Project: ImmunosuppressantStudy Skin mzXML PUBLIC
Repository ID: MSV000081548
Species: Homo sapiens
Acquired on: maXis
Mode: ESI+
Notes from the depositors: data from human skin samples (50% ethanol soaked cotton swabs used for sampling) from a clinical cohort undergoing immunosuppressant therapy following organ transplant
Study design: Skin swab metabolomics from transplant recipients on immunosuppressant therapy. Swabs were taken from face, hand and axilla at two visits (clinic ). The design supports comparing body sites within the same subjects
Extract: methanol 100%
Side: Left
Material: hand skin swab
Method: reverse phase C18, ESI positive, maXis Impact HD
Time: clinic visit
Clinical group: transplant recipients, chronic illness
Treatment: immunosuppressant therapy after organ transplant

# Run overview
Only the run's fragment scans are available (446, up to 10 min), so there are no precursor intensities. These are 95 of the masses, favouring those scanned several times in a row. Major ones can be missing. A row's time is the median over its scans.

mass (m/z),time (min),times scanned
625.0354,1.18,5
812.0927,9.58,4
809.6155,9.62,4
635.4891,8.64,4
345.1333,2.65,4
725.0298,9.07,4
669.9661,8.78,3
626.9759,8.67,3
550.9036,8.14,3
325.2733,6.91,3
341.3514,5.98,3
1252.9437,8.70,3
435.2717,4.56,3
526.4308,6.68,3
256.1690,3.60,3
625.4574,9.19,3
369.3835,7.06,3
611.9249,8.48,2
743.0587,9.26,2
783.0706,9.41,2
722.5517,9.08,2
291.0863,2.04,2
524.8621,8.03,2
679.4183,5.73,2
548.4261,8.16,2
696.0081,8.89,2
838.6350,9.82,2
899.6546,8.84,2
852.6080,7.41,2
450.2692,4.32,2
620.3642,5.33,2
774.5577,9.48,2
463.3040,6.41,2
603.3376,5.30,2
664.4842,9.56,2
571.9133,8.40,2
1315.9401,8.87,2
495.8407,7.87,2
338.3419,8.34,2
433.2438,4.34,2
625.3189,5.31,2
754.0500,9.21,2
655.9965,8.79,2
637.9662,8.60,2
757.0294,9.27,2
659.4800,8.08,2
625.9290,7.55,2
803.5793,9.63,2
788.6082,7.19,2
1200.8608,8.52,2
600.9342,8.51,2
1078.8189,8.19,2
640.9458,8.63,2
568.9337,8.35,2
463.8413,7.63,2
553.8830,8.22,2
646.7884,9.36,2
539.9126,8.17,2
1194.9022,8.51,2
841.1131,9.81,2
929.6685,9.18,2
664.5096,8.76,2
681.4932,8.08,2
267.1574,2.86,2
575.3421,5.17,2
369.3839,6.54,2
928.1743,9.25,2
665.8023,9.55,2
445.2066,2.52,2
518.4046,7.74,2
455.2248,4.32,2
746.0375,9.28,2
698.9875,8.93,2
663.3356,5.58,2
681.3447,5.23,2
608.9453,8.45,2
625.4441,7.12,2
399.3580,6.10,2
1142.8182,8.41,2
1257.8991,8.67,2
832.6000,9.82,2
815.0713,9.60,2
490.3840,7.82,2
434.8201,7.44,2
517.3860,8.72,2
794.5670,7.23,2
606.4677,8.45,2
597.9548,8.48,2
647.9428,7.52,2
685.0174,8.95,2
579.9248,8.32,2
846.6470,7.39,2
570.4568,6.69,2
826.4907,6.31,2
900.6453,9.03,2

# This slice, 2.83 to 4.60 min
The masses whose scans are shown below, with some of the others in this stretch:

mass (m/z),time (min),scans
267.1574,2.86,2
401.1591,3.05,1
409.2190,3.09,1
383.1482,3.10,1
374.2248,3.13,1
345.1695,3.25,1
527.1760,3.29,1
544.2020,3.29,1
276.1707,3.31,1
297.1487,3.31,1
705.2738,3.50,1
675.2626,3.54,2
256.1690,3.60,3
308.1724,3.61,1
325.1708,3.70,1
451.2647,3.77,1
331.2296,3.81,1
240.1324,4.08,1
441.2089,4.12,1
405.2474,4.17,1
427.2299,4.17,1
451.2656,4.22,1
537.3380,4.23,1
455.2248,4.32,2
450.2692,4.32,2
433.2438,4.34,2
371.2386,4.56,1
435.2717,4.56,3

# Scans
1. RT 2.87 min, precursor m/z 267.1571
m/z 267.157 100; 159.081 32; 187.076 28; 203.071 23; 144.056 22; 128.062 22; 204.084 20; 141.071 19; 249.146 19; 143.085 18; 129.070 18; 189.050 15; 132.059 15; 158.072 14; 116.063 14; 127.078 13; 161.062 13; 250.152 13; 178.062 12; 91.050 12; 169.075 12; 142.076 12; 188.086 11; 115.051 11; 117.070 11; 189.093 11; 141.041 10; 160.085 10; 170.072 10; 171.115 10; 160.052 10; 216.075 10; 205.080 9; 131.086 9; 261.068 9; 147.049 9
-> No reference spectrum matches. No formula scored well. Mass differences fit H2O to 249.146.

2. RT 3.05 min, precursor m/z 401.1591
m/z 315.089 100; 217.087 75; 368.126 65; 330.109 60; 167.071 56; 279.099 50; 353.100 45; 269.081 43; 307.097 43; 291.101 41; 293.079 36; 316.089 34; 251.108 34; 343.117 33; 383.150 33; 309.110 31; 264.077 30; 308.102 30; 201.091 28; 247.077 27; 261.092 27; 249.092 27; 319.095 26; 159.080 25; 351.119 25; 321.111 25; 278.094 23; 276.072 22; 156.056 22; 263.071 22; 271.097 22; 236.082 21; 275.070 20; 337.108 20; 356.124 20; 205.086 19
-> The ion is C22H25O7+.
Annotated peaks: m/z 383.150 C22H23O6+ (H2O lost) | m/z 368.126 C21H20O6+• | m/z 356.124 C20H20O6+• | m/z 353.100 C20H17O6+ | m/z 343.117 C19H19O6+ (C3H6O lost) | m/z 337.108 C20H17O5+ | m/z 330.109 C18H18O6+• | m/z 321.111 C20H17O4+ | m/z 319.095 C20H15O4+ | m/z 307.097 C19H15O4+ | m/z 291.101 C19H15O3+ | m/z 278.094 C18H14O3+• | m/z 271.097 C16H15O4+ (C6H10O3 lost) | m/z 269.081 C16H13O4+ (C6H12O3 lost) | m/z 264.077 C17H12O3+• | m/z 251.108 C17H15O2+ (C5H10O5 lost) | m/z 249.092 C17H13O2+ (C5H12O5 lost) | m/z 236.082 C16H12O2+• | m/z 217.087 C13H13O3+ (C9H12O4 lost) | m/z 205.086 C12H13O3+ (C10H12O4 lost) | m/z 201.091 C13H13O2+ | m/z 167.071 C9H11O3+ | m/z 159.080 C11H11O+

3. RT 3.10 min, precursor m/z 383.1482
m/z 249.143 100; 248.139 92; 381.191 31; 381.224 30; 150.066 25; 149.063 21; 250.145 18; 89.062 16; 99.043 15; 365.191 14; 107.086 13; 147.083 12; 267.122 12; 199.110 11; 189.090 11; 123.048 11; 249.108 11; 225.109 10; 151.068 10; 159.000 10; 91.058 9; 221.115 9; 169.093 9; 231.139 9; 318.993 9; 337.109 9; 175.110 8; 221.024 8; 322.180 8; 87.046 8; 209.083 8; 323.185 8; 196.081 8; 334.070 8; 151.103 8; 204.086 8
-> The ion is C22H23O6+. Another ion of the same compound would help confirm this. Much of the strong signal is not assigned to this ion.

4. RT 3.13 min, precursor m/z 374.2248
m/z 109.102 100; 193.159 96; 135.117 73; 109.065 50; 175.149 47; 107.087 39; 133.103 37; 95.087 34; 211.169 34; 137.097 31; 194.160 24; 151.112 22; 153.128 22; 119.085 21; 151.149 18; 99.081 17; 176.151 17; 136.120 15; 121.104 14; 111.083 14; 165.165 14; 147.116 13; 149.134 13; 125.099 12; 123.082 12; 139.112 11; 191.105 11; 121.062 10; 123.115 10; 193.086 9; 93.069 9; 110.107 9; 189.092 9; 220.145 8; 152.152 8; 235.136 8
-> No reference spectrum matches. No formula scored well. Low-mass fragments fit 153.128 C10H17O+, 151.149 C11H19+, 147.116 C11H15+, 135.117 C10H15+, 119.085 C9H11+, 109.102 C8H13+, 99.081 C6H11O+, 93.069 C7H9+.

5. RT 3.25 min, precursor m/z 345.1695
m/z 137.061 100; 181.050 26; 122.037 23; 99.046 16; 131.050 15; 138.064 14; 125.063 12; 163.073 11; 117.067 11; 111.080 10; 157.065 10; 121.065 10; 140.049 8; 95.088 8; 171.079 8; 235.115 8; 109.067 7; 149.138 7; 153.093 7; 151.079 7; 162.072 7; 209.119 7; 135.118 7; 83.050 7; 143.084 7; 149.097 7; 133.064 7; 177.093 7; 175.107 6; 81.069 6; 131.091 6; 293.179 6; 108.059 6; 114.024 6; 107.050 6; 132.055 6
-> The ion is C20H25O5+. A better scan would help confirm this.

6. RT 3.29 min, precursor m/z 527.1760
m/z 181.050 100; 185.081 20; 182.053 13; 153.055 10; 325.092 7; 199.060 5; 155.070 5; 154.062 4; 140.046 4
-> Tentatively COc1cc(C(=O)OCC2OC(Oc3cc(OC)c(OC)c(OC)c3)C(O)C(O)C2O)cc(OC)c1O or a related isomer (C24H30O13, [M+H]+). Likely class: Tannins.
Annotated peaks: m/z 325.092 C15H17O8+ | m/z 199.060 C9H11O5+ | m/z 185.081 C9H13O4+ | m/z 181.050 C9H9O4+ | m/z 155.070 C8H11O3+ | m/z 153.055 C8H9O3+
Candidates for C24H30O13 [M+H]+, with the chance of each: 12% COc1cc(C(=O)OCC2OC(Oc3cc(OC)c(OC)c(OC)c3)C(O)C(O)C2O)cc(OC)c1O | 4% COc1cc(OC)c(OC2OC(COC(=O)c3cc(OC)c(O)c(OC)c3)C(O)C(O)C2O)c(OC)c1 (in silico) | 84% other

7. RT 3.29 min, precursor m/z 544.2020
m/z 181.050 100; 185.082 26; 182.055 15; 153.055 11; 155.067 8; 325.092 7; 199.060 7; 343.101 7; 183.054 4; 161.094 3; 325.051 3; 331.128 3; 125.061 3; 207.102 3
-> Comes out with scan 6, and the two masses fit one molecule, C24H30O13, as [M+H]+ there and [M+NH4]+ here. Tentatively COc1cc(C(=O)OCC2OC(Oc3cc(OC)c(OC)c(OC)c3)C(O)C(O)C2O)cc(OC)c1O or a related isomer (C24H30O13, [M+NH4]+). Likely class: Tannins.
Annotated peaks: m/z 343.101 C15H19O9+ | m/z 325.092 C15H17O8+ | m/z 199.060 C9H11O5+ | m/z 185.082 C9H13O4+ | m/z 181.050 C9H9O4+ | m/z 153.055 C8H9O3+
Candidates for C24H30O13 [M+NH4]+, with the chance of each: 38% COc1cc(C(=O)OCC2OC(Oc3cc(OC)c(OC)c(OC)c3)C(O)C(O)C2O)cc(OC)c1O | 62% other

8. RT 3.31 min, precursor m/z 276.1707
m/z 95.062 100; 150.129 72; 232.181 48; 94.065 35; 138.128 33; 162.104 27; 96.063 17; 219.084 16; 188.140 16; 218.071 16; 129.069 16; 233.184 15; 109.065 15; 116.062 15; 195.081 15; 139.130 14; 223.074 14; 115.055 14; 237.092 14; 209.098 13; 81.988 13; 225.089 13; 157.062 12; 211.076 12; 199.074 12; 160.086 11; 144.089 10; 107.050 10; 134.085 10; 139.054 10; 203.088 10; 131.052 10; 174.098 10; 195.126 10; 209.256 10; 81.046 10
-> Tentative composition C15H22N3O2+. Much of the strong signal is not assigned to this ion.

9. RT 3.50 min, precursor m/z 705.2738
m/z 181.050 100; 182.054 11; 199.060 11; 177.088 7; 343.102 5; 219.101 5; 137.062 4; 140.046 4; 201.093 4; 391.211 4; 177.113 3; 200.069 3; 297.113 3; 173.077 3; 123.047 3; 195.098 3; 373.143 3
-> Likely formula C35H44O15 ([M+H]+, ion C35H45O15+). Likely class: Lignan glycosides. A better scan would help confirm this.
Annotated peaks: m/z 391.211 C22H31O6+ | m/z 343.102 C15H19O9+ | m/z 219.101 C13H15O3+ | m/z 199.060 C9H11O5+ | m/z 181.050 C9H9O4+
Candidates for C35H44O15 [M+H]+, with the chance of each: 14% COc1cc(CC(CO)C(CO)Cc2ccc(OC3OC(COC(=O)c4cc(OC)c(O)c(OC)c4)C(O)C(O)C3O)c(OC)c2)ccc1O (in silico) | 86% other

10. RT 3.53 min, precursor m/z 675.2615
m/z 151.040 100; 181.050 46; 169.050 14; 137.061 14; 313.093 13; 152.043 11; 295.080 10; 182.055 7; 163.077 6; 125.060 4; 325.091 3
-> Tentatively COc1cc(CC(CO)C(CO)Cc2ccc(OC3OC(COC(=O)c4ccc(O)c(OC)c4)C(O)C(O)C3O)c(OC)c2)ccc1O or a related isomer (C34H42O14, [M+H]+).
Annotated peaks: m/z 313.093 C14H17O8+ | m/z 295.080 C14H15O7+ | m/z 181.050 C9H9O4+ | m/z 169.050 C8H9O4+ | m/z 151.040 C8H7O3+ | m/z 125.060 C7H9O2+
Candidates for C34H42O14 [M+H]+, with the chance of each: 41% COc1cc(CC(CO)C(CO)Cc2ccc(OC3OC(COC(=O)c4ccc(O)c(OC)c4)C(O)C(O)C3O)c(OC)c2)ccc1O | 59% other

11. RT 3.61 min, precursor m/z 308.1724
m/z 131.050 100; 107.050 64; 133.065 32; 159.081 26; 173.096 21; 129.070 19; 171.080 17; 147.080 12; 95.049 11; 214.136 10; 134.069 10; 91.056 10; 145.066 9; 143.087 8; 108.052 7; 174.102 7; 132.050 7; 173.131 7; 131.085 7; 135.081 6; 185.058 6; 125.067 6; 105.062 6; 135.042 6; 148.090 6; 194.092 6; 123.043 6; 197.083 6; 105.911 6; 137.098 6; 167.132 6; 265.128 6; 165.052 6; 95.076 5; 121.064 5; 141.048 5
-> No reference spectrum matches. No formula scored well. Low-mass fragments fit 143.087 C11H11+, 135.081 C9H11O+, 129.070 C10H9+.

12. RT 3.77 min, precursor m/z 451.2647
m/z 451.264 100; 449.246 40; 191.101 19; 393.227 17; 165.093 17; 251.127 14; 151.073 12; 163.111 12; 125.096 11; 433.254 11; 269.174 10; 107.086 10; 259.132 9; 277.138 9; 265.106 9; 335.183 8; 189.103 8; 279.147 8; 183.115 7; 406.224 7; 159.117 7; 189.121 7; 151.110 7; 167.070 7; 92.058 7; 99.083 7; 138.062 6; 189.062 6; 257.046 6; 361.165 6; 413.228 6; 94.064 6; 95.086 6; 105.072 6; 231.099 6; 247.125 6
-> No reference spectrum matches. No formula scored well. Mass differences fit H2O to 433.254. Low-mass fragments fit 159.117 C12H15+, 107.086 C8H11+, 95.086 C7H11+.

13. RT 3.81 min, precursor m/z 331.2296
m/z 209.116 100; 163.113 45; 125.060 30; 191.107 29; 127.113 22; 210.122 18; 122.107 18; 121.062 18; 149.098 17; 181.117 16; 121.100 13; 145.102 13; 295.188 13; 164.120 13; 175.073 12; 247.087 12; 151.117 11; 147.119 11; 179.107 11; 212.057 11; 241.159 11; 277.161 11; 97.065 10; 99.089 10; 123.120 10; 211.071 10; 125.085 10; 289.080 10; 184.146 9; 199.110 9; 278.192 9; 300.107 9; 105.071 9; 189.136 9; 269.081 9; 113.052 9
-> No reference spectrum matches. No formula scored well. Low-mass fragments fit 163.113 C11H15O+, 145.102 C11H13+, 127.113 C8H15O+, 105.071 C8H9+, 97.065 C6H9O+.

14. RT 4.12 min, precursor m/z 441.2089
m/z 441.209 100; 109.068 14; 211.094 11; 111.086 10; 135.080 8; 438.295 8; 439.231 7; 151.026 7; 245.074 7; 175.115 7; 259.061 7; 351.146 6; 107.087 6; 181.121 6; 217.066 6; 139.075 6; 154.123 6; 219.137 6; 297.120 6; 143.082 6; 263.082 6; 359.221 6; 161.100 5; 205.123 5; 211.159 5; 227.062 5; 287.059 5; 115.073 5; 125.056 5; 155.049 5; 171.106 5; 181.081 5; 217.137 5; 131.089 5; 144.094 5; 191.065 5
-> The ion is C20H34NaO9+. Another ion of the same compound would help confirm this.

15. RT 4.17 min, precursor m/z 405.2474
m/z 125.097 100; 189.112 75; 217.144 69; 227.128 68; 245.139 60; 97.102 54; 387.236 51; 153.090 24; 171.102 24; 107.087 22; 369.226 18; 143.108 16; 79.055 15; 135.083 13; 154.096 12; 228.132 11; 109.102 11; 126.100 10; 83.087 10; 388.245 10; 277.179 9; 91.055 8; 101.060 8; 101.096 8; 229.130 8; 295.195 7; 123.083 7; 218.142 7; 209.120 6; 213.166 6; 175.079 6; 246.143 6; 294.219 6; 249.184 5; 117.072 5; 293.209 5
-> Tentative composition C20H37O8+.
Annotated peaks: m/z 387.236 C20H35O7+ (H2O lost) | m/z 369.226 C20H33O6+ (2 H2O lost) | m/z 277.179 C17H25O3+ | m/z 245.139 C12H21O5+ (C8H16O3 lost) | m/z 227.128 C12H19O4+ (C8H18O4 lost) | m/z 217.144 C11H21O4+ (C9H16O4 lost) | m/z 189.112 C9H17O4+ | m/z 171.102 C9H15O3+ | m/z 125.097 C8H13O+ | m/z 109.102 C8H13+ | m/z 101.096 C6H13O+ | m/z 101.060 C5H9O2+ | m/z 91.055 C7H7+ | m/z 79.055 C6H7+

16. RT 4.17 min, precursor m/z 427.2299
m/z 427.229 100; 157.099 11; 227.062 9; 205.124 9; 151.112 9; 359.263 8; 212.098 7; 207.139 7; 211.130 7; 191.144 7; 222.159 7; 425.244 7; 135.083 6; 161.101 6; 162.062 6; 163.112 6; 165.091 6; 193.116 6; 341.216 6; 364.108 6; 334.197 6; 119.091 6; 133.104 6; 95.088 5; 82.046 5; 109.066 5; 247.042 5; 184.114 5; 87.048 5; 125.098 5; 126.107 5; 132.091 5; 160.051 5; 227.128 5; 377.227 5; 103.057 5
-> The ion is C20H36NaO8+. Another ion of the same compound would help confirm this.

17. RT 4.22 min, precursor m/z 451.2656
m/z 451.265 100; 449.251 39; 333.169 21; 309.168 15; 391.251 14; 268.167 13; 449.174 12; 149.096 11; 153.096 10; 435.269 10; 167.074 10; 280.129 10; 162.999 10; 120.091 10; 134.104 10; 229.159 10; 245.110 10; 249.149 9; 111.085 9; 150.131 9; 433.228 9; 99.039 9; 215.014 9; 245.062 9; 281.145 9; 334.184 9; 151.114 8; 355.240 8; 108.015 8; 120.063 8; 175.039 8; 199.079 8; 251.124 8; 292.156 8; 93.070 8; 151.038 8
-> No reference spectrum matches. No formula scored well. Low-mass fragments fit 149.096 C10H13O+, 93.070 C7H9+.

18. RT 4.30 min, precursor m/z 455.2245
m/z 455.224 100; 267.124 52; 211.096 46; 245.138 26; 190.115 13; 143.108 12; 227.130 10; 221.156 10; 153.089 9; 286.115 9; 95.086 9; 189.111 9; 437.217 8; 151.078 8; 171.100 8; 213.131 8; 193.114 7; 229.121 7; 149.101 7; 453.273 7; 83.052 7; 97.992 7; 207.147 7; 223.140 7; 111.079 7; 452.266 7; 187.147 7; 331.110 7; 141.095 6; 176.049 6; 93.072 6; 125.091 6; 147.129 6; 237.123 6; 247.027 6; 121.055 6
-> Tentative composition C21H36NaO9+. A better scan would help confirm this.

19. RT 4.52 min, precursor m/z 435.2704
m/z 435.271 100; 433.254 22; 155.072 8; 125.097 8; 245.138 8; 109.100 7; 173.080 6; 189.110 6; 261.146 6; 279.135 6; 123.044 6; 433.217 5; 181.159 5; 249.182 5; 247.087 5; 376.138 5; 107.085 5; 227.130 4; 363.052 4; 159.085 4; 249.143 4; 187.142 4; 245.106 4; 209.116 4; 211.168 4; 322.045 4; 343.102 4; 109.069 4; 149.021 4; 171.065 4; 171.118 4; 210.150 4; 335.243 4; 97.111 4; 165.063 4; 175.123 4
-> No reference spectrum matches. No formula scored well. Low-mass fragments fit 125.097 C8H13O+, 107.085 C8H11+.

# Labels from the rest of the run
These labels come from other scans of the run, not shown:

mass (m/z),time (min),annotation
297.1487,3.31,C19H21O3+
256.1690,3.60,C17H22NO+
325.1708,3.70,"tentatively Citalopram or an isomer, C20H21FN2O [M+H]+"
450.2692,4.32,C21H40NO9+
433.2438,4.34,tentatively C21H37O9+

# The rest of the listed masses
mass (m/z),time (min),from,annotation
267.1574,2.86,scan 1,unknown
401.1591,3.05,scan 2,C22H25O7+
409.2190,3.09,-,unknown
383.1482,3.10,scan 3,probably C22H23O6+ (the spectrum may be mixed)
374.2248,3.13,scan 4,unknown
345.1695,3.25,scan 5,probably C20H25O5+
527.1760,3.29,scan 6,"tentatively COc1cc(C(=O)OCC2OC(Oc3cc(OC)c(OC)c(OC)c3)C(O)C(O)C2O)cc(OC)c1O or an isomer, C24H30O13 [M+H]+"
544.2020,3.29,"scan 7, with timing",probably [M+NH4]+ of the molecule that gives 527.1760 (C24H30O13)
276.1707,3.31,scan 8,tentatively C15H22N3O2+ (the spectrum may be mixed)
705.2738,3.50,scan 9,probably C35H44O15 [M+H]+
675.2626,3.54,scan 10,"tentatively COc1cc(CC(CO)C(CO)Cc2ccc(OC3OC(COC(=O)c4ccc(O)c(OC)c4)C(O)C(O)C3O)c(OC)c2)ccc1O or an isomer, C34H42O14 [M+H]+"
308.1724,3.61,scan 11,unknown
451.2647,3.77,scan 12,unknown
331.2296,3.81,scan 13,unknown
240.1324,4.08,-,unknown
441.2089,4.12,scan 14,probably C20H34NaO9+
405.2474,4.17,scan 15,tentatively C20H37O8+
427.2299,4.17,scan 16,probably C20H36NaO8+
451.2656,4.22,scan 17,unknown
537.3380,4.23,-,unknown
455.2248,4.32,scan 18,tentatively C21H36NaO9+
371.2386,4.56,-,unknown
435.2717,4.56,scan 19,unknown

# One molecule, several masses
- At 3.29 min, 2 masses probably come from one molecule, tentatively COc1cc(C(=O)OCC2OC(Oc3cc(OC)c(OC)c(OC)c3)C(O)C(O)C2O)cc(OC)c1O or an isomer (C24H30O13): 527.1760 [M+H]+ and 544.2020 [M+NH4]+.